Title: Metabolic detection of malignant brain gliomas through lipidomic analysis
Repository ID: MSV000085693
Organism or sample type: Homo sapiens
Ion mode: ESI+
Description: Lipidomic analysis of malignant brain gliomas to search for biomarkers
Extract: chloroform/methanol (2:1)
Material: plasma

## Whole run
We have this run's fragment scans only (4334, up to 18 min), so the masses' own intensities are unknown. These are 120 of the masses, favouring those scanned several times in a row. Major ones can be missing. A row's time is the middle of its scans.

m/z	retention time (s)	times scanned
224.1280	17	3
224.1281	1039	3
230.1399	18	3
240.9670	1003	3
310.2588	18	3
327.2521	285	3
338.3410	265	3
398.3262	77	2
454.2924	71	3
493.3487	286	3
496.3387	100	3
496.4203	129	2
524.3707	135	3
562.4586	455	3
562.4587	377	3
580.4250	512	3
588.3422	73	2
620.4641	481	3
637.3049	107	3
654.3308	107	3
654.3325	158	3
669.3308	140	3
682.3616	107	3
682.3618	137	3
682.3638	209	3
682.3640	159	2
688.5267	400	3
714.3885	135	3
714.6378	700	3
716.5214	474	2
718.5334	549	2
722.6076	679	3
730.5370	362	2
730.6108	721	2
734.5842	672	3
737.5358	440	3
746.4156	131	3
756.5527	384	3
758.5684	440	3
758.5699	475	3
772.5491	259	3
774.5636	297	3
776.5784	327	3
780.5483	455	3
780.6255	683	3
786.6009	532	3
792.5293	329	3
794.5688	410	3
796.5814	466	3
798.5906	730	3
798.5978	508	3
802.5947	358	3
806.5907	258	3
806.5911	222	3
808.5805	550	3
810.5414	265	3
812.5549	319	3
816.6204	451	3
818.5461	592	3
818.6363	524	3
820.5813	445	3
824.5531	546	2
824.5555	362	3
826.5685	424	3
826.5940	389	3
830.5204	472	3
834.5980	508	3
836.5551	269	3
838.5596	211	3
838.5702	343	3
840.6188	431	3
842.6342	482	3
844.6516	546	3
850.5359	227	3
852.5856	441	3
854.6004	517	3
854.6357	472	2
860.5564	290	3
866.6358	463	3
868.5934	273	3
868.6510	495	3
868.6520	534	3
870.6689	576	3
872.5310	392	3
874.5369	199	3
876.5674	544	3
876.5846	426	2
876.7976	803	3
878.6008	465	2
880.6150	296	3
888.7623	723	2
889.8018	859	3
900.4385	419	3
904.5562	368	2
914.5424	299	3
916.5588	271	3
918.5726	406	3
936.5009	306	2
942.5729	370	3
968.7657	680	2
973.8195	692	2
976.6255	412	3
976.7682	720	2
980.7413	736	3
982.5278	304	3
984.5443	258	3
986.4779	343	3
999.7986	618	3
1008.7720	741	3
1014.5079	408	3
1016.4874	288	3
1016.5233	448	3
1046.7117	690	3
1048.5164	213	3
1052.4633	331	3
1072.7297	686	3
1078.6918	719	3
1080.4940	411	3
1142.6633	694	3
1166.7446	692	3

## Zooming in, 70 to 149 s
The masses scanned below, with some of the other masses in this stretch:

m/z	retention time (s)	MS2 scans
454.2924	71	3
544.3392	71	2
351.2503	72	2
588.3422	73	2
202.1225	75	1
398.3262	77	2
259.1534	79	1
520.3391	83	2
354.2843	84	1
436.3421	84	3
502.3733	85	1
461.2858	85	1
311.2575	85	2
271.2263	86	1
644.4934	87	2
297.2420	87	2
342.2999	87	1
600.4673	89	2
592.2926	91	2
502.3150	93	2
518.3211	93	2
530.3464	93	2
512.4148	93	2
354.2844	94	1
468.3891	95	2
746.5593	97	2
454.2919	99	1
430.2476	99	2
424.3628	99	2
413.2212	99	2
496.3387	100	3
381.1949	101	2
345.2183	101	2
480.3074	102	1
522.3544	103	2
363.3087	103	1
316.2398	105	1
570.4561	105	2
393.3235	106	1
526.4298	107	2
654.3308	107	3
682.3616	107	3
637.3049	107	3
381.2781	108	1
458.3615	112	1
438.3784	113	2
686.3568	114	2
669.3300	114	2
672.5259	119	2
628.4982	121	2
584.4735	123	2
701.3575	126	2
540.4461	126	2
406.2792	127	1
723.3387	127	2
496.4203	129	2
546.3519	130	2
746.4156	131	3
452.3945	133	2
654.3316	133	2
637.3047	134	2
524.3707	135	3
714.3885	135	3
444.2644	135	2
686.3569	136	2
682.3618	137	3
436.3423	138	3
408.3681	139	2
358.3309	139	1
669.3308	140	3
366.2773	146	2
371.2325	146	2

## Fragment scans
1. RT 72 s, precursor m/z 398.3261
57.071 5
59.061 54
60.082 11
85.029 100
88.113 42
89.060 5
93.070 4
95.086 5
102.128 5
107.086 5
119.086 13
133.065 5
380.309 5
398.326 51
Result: Fragments are those of a acylcarnitine. Mass fits CAR 16:1, C23H43NO4, as [M+H]+. The chain is known only by its carbons and double bonds.
Peak formulas, by exact mass:
m/z 398.326 precursor
m/z 133.065 C9H9O+
m/z 119.086 C9H11+
m/z 107.086 C8H11+
m/z 102.128 C6H16N+
m/z 95.086 C7H11+
m/z 93.070 C7H9+
m/z 88.113 C5H14N+
m/z 85.029 C4H5O2+
m/z 60.082 C3H10N+
m/z 57.071 C4H9+

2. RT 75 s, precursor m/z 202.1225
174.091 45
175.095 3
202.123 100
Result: The ion is C13H16NO+. Estimated probability 1.00. Class: Quinolines and derivatives.
Peak formulas, by exact mass:
m/z 202.123 precursor
m/z 174.091 C11H12NO+ (C2H4 lost)

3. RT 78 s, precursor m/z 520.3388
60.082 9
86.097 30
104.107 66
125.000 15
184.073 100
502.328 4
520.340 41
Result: [M+H]+ of LPC 18:2, C26H50NO7P (rule-based lipid annotation). The chain is known only by its carbons and double bonds.
Peak formulas, by exact mass:
m/z 520.340 precursor
m/z 502.328 C26H49NO6P+ (H2O lost)
m/z 125.000 C2H6O4P+
m/z 104.107 C5H14NO+
m/z 86.097 C5H12N+
m/z 60.082 C3H10N+

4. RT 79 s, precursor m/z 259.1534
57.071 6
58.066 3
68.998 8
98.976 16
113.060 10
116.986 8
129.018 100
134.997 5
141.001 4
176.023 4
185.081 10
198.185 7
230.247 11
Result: Best ion formula, uncertain: C13H23O5+. Possibly formed in the source. Estimated probability 0.70.
Peak formulas, by exact mass:
m/z 185.081 C9H13O4+ (C4H10O lost)
m/z 129.018 C5H5O4+
m/z 113.060 C6H9O2+
m/z 68.998 C3HO2+
m/z 57.071 C4H9+

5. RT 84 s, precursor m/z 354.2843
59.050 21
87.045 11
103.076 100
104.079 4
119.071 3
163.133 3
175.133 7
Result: Ion C17H40NO6+, likely [M+NH4]+ of C17H36O6; structure open. Estimated probability 0.95. Class: Organooxygen compounds.
Candidates for C17H36O6 [M+NH4]+, with the chance of each:
CCCCOCCOCCOCOCCOCCOCCCC (42%)
not listed (58%)
Peak formulas, by exact mass:
m/z 175.133 C9H19O3+
m/z 103.076 C5H11O2+
m/z 87.045 C4H7O2+
m/z 59.050 C3H7O+

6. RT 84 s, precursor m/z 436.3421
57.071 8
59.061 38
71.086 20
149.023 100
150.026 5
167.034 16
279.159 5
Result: Ion C26H46NO4+, likely [M+NH4]+ of C26H42O4; structure open. Estimated probability 0.95. Class: Benzene and substituted derivatives.
Peak formulas, by exact mass:
m/z 279.159 C16H23O4+
m/z 167.034 C8H7O4+
m/z 149.023 C8H5O3+
m/z 71.086 C5H11+
m/z 57.071 C4H9+

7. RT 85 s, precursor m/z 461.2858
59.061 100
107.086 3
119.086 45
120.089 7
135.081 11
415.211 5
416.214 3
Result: Small ions: 119.086 C9H11+, 59.061 C2H7N2+. Formula candidates: C22H41N2O8+ 0.10.

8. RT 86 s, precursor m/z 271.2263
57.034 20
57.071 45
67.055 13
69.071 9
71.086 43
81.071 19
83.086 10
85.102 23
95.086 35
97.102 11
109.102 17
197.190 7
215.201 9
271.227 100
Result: The ion is C16H31O3+. Estimated probability 1.00. Class: Glycerolipids. Possibly formed in the source.
Peak formulas, by exact mass:
m/z 271.227 precursor
m/z 215.201 C13H27O2+ (C3H4O lost)
m/z 197.190 C13H25O+ (C3H6O2 lost)
m/z 109.102 C8H13+
m/z 97.102 C7H13+
m/z 95.086 C7H11+
m/z 85.102 C6H13+
m/z 83.086 C6H11+
m/z 81.071 C6H9+
m/z 71.086 C5H11+
m/z 69.071 C5H9+
m/z 67.055 C5H7+
m/z 57.071 C4H9+
m/z 57.034 C3H5O+

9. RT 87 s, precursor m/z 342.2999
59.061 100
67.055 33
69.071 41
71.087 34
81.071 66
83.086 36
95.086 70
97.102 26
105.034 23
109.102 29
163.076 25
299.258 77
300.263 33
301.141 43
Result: The ion is C20H40NO3+. Estimated probability 0.90.
Peak formulas, by exact mass:
m/z 299.258 C18H35O3+ (C2H5N lost)
m/z 109.102 C8H13+
m/z 105.034 C7H5O+
m/z 97.102 C7H13+
m/z 95.086 C7H11+
m/z 83.086 C6H11+
m/z 81.071 C6H9+
m/z 71.087 C5H11+
m/z 69.071 C5H9+
m/z 67.055 C5H7+

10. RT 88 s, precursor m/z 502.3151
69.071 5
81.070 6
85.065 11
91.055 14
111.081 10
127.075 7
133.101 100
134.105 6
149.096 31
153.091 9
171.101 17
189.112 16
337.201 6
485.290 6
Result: [M+NH4]+ of C29H40O6; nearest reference CCCc1ccc(C2OC(C(O)CO)C3OC(c4ccc(CCC)cc4)OC(CCC)C3O2)cc1, or a close isomer. Class: Benzene and substituted derivatives.
Peak formulas, by exact mass:
m/z 485.290 C29H41O6+ (NH3 lost)
m/z 189.112 C9H17O4+
m/z 171.101 C9H15O3+
m/z 153.091 C9H13O2+
m/z 149.096 C10H13O+
m/z 133.101 C10H13+
m/z 91.055 C7H7+
m/z 85.065 C5H9O+

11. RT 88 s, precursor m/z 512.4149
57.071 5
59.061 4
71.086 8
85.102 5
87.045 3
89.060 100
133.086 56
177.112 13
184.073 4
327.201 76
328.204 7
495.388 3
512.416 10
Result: Ion C26H58NO8+, likely [M+NH4]+ of C26H54O8; structure open. Estimated probability 0.94. Class: Organooxygen compounds.
Peak formulas, by exact mass:
m/z 512.416 precursor
m/z 327.201 C14H31O8+
m/z 177.112 C8H17O4+
m/z 133.086 C6H13O3+
m/z 89.060 C4H9O2+
m/z 85.102 C6H13+
m/z 71.086 C5H11+
m/z 57.071 C4H9+

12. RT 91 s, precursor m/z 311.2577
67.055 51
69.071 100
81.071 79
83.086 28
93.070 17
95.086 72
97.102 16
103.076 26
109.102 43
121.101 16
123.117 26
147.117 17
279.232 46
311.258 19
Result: The ion is C19H35O3+. Estimated probability 0.99.
Peak formulas, by exact mass:
m/z 311.258 precursor
m/z 279.232 C18H31O2+ (CH4O lost)
m/z 147.117 C11H15+
m/z 123.117 C9H15+
m/z 121.101 C9H13+
m/z 109.102 C8H13+
m/z 103.076 C5H11O2+
m/z 97.102 C7H13+
m/z 95.086 C7H11+
m/z 93.070 C7H9+
m/z 83.086 C6H11+
m/z 81.071 C6H9+
m/z 69.071 C5H9+
m/z 67.055 C5H7+

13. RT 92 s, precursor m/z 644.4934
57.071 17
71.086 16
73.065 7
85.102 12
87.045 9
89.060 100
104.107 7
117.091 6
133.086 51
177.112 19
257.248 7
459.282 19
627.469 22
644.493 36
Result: The ion is C32H70NO11+. Estimated probability 1.00. Class: Organooxygen compounds.
Peak formulas, by exact mass:
m/z 644.493 precursor
m/z 627.469 C32H67O11+ (NH3 lost)
m/z 459.282 C20H43O11+
m/z 257.248 C16H33O2+
m/z 177.112 C8H17O4+
m/z 133.086 C6H13O3+
m/z 117.091 C6H13O2+
m/z 89.060 C4H9O2+
m/z 87.045 C4H7O2+
m/z 85.102 C6H13+
m/z 73.065 C4H9O+
m/z 71.086 C5H11+
m/z 57.071 C4H9+

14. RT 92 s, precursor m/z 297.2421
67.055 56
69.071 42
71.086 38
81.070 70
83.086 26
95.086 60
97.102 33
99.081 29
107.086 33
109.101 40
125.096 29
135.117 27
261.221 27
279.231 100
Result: The ion is C18H33O3+. Estimated probability 1.00.
Peak formulas, by exact mass:
m/z 279.231 C18H31O2+ (H2O lost)
m/z 261.221 C18H29O+ (2 H2O lost)
m/z 135.117 C10H15+
m/z 125.096 C8H13O+
m/z 109.101 C8H13+
m/z 107.086 C8H11+
m/z 99.081 C6H11O+
m/z 97.102 C7H13+
m/z 95.086 C7H11+
m/z 83.086 C6H11+
m/z 81.070 C6H9+
m/z 71.086 C5H11+
m/z 69.071 C5H9+
m/z 67.055 C5H7+

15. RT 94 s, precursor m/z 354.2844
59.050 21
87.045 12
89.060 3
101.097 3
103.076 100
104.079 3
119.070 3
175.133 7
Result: Ion C17H40NO6+, likely [M+NH4]+ of C17H36O6; structure open. Estimated probability 0.95. Class: Organooxygen compounds.
Candidates for C17H36O6 [M+NH4]+, with the chance of each:
CCCCOCCOCCOCOCCOCCOCCCC (42%)
not listed (58%)
Peak formulas, by exact mass:
m/z 175.133 C9H19O3+
m/z 103.076 C5H11O2+
m/z 87.045 C4H7O2+
m/z 59.050 C3H7O+

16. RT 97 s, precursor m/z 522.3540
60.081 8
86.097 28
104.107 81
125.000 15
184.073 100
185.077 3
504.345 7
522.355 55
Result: Level 3: LPC 18:1 | C26H52NO7P | [M+H]+.
Peak formulas, by exact mass:
m/z 522.355 precursor
m/z 504.345 C26H51NO6P+ (H2O lost)
m/z 125.000 C2H6O4P+
m/z 104.107 C5H14NO+
m/z 86.097 C5H12N+
m/z 60.081 C3H10N+

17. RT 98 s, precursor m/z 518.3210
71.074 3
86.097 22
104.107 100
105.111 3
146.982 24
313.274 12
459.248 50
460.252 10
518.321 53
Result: [M+Na]+ of LPC 16:0, C24H50NO7P; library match, given at the level the spectrum supports. Compound class: lysophosphatidylcholine.
Peak formulas, by exact mass:
m/z 518.321 precursor
m/z 459.248 C21H41NaO7P+ (C3H9N lost)
m/z 313.274 C19H37O3+
m/z 146.982 C2H5NaO4P+
m/z 104.107 C5H14NO+
m/z 86.097 C5H12N+

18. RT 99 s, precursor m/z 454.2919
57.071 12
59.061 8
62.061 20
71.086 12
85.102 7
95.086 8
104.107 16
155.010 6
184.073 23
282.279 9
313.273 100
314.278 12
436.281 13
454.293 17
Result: The ion is C21H45NO7P+. Estimated probability 1.00. Class: Glycerophospholipids.
Peak formulas, by exact mass:
m/z 454.293 precursor
m/z 436.281 C21H43NO6P+ (H2O lost)
m/z 313.273 C19H37O3+
m/z 282.279 C18H36NO+
m/z 155.010 C3H8O5P+
m/z 104.107 C5H14NO+
m/z 95.086 C7H11+
m/z 85.102 C6H13+
m/z 71.086 C5H11+
m/z 62.061 C2H8NO+
m/z 57.071 C4H9+

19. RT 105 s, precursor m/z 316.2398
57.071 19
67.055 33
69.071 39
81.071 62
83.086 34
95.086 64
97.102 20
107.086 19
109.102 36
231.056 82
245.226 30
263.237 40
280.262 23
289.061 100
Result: Small ions: 109.102 C8H13+, 107.086 C8H11+, 97.102 C7H13+, 95.086 C7H11+, 83.086 C6H11+, 81.071 C6H9+, 69.071 C5H9+, 67.055 C5H7+, 57.071 C4H9+.

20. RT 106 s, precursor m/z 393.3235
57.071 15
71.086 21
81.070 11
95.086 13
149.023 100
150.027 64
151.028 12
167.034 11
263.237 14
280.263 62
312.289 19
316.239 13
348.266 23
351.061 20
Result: Neutral losses: C2H7N to 348.266. Small ions: 95.086 C7H11+, 81.070 C6H9+, 71.086 C5H11+, 57.071 C4H9+.

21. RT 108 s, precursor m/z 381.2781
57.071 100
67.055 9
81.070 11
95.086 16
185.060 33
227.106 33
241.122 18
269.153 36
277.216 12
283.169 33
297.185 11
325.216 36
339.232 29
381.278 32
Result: Neutral losses: C3H6 to 339.232, C4H8 to 325.216. Formula candidates: C26H37O2+ 0.79. Under C26H37O2+: peaks explained: 339.232 C23H31O2+, 325.216 C22H29O2+, 297.185 C20H25O2+, 283.169 C19H23O2+, 277.216 C18H29O2+, 269.153 C18H21O2+, 241.122 C16H17O2+, 227.106 C15H15O2+, 185.060 C12H9O2+, 95.086 C7H11+, 81.070 C6H9+, 67.055 C5H7+, 57.071 C4H9+.

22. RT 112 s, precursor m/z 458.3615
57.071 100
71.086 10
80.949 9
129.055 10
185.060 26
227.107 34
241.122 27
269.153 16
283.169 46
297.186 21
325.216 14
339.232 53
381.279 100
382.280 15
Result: Best ion formula, uncertain: C29H48NO3+. Estimated probability 0.70.
Peak formulas, by exact mass:
m/z 381.279 C26H37O2+
m/z 241.122 C16H17O2+
m/z 227.107 C15H15O2+
m/z 185.060 C12H9O2+
m/z 129.055 C6H9O3+
m/z 71.086 C5H11+
m/z 57.071 C4H9+

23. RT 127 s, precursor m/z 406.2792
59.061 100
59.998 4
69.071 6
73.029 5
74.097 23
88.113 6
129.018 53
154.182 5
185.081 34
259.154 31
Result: Best ion formula, uncertain: C20H40NO7+. Estimated probability 0.72.
Peak formulas, by exact mass:
m/z 259.154 C13H23O5+
m/z 185.081 C9H13O4+
m/z 129.018 C5H5O4+
m/z 73.029 C3H5O2+
m/z 69.071 C5H9+

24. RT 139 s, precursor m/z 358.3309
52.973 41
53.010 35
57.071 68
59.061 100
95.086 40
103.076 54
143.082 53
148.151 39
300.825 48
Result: Best ion formula, uncertain: C21H44NO3+.

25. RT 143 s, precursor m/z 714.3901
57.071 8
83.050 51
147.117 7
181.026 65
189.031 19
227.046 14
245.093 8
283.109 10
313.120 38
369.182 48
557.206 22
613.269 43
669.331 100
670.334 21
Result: Small ions: 147.117 C11H15+, 83.050 C5H7O+, 57.071 C4H9+.

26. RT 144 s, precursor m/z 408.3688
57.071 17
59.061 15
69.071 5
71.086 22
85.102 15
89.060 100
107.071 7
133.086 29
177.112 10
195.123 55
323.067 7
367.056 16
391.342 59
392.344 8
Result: Tentatively 2-[2-[2-(2-tetradecoxyethoxy)ethoxy]ethoxy]ethanol, CCCCCCCCCCCCCCOCCOCCOCCOCCO or a related isomer (C22H46O5, [M+NH4]+). Estimated probability 0.68. Class: Organooxygen compounds.
Peak formulas, by exact mass:
m/z 391.342 C22H47O5+ (NH3 lost)
m/z 195.123 C8H19O5+
m/z 107.071 C4H11O3+
m/z 85.102 C6H13+
m/z 71.086 C5H11+
m/z 69.071 C5H9+
m/z 57.071 C4H9+

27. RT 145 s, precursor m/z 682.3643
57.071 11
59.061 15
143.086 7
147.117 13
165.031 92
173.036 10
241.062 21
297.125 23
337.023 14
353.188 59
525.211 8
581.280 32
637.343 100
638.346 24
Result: Small ions: 147.117 C11H15+, 143.086 C11H11+, 59.061 C2H7N2+, 57.071 C4H9+.

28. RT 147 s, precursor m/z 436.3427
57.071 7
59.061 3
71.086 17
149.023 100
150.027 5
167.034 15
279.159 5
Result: Ion C26H46NO4+, likely [M+NH4]+ of C26H42O4; structure open. Estimated probability 0.92. Class: Benzene and substituted derivatives.
Candidates for C26H42O4 [M+NH4]+, with the chance of each:
Dinonyl phthalate, CCCCCCCCCOC(=O)c1ccccc1C(=O)OCCCCCCCCC (11%)
Octyl decyl phthalate, CCCCCCCCCCOC(=O)c1ccccc1C(=O)OCCCCCCCC (5%)
1-O-heptyl 2-O-undecyl benzene-1,2-dicarboxylate, CCCCCCCCCCCOC(=O)c1ccccc1C(=O)OCCCCCCC (4%)
bis(2-ethylheptyl) benzene-1,2-dicarboxylate, CCCCCC(CC)COC(=O)c1ccccc1C(=O)OCC(CC)CCCCC (3%)
not listed (77%)
Peak formulas, by exact mass:
m/z 279.159 C16H23O4+
m/z 167.034 C8H7O4+
m/z 149.023 C8H5O3+
m/z 71.086 C5H11+
m/z 57.071 C4H9+

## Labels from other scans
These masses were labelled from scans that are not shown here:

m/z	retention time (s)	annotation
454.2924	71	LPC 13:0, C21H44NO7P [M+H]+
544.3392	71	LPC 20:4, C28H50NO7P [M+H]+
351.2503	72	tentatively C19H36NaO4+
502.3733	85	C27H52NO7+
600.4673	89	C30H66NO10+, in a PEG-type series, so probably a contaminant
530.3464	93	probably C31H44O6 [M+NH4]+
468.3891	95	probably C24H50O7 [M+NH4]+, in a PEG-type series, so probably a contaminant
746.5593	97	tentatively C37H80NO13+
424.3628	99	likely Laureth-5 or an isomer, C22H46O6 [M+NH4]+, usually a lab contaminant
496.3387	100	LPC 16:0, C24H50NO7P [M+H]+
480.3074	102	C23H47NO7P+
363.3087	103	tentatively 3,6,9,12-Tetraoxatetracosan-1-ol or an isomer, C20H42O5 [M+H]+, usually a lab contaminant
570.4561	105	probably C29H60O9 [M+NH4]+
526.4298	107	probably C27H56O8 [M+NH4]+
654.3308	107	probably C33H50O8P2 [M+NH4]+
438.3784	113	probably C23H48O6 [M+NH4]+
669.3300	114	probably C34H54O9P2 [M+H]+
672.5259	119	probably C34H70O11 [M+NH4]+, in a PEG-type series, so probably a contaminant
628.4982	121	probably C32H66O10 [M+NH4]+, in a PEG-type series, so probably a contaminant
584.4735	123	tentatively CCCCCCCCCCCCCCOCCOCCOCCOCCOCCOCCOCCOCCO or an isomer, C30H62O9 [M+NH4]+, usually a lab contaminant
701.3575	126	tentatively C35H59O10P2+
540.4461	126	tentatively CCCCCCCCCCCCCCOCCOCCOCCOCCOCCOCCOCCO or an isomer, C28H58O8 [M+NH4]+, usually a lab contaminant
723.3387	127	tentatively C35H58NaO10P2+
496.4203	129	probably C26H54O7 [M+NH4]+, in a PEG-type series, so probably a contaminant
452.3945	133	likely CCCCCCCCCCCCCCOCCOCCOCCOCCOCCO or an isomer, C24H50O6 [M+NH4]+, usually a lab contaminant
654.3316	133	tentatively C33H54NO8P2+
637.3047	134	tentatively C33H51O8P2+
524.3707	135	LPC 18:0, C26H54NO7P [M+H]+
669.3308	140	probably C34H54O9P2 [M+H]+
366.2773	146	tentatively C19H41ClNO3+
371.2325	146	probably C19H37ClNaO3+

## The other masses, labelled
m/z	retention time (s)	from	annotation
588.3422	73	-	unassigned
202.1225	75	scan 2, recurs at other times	C13H16NO+ (perhaps background, or a peak's tail)
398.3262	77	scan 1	CAR 16:1, C23H43NO4 [M+H]+
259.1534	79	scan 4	tentatively C13H23O5+
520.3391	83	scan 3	LPC 18:2, C26H50NO7P [M+H]+
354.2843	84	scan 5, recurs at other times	probably C17H36O6 [M+NH4]+ (perhaps background, or a peak's tail)
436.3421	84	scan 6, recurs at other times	probably C26H42O4 [M+NH4]+ (perhaps background, or a peak's tail)
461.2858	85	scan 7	unassigned
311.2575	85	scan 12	C19H35O3+
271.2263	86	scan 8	C16H31O3+
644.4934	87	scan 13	C32H70NO11+, in a PEG-type series, so probably a contaminant
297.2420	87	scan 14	C18H33O3+
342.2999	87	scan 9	C20H40NO3+
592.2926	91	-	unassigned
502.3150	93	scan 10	tentatively CCCc1ccc(C2OC(C(O)CO)C3OC(c4ccc(CCC)cc4)OC(CCC)C3O2)cc1 or an isomer, C29H40O6 [M+NH4]+
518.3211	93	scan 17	putatively LPC 16:0, C24H50NO7P [M+Na]+
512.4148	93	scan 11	probably C26H54O8 [M+NH4]+, in a PEG-type series, so probably a contaminant
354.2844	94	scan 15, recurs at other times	probably C17H36O6 [M+NH4]+ (perhaps background, or a peak's tail)
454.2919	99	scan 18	C21H45NO7P+
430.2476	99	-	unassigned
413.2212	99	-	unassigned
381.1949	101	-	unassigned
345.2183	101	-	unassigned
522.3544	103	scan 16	LPC 18:1, C26H52NO7P [M+H]+
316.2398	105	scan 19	unassigned
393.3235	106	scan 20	unassigned
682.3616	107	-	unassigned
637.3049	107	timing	probably [M+H]+ of the molecule that gives 654.3308 (C33H50O8P2)
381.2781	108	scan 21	unassigned
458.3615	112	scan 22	tentatively C29H48NO3+
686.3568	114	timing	probably [M+NH4]+ of the molecule that gives 669.3300 (C34H54O9P2)
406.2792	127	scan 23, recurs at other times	tentatively C20H40NO7+ (perhaps background, or a peak's tail)
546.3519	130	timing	probably [M+Na]+ of the molecule that gives 524.3707 (LPC 18:0)
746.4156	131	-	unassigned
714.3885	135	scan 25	unassigned
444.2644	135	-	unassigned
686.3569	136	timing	probably [M+NH4]+ of the molecule that gives 669.3308 (C34H54O9P2)
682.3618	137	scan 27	unassigned
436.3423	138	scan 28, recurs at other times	probably C26H42O4 [M+NH4]+ (perhaps background, or a peak's tail)
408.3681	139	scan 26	tentatively 2-[2-[2-(2-tetradecoxyethoxy)ethoxy]ethoxy]ethanol or an isomer, C22H46O5 [M+NH4]+, usually a lab contaminant
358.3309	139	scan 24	tentatively C21H44NO3+

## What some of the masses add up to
- At 107 s, 2 masses probably come from one molecule, C33H50O8P2: 654.3308 [M+NH4]+ and 637.3049 [M+H]+.
- At 114 s, 2 masses probably come from one molecule, C34H54O9P2: 669.3300 [M+H]+ and 686.3568 [M+NH4]+.
- At 135 s, 2 masses probably come from one molecule, LPC 18:0 (C26H54NO7P): 524.3707 [M+H]+ and 546.3519 [M+Na]+.
- At 140 s, 2 masses probably come from one molecule, C34H54O9P2: 669.3308 [M+H]+ and 686.3569 [M+NH4]+.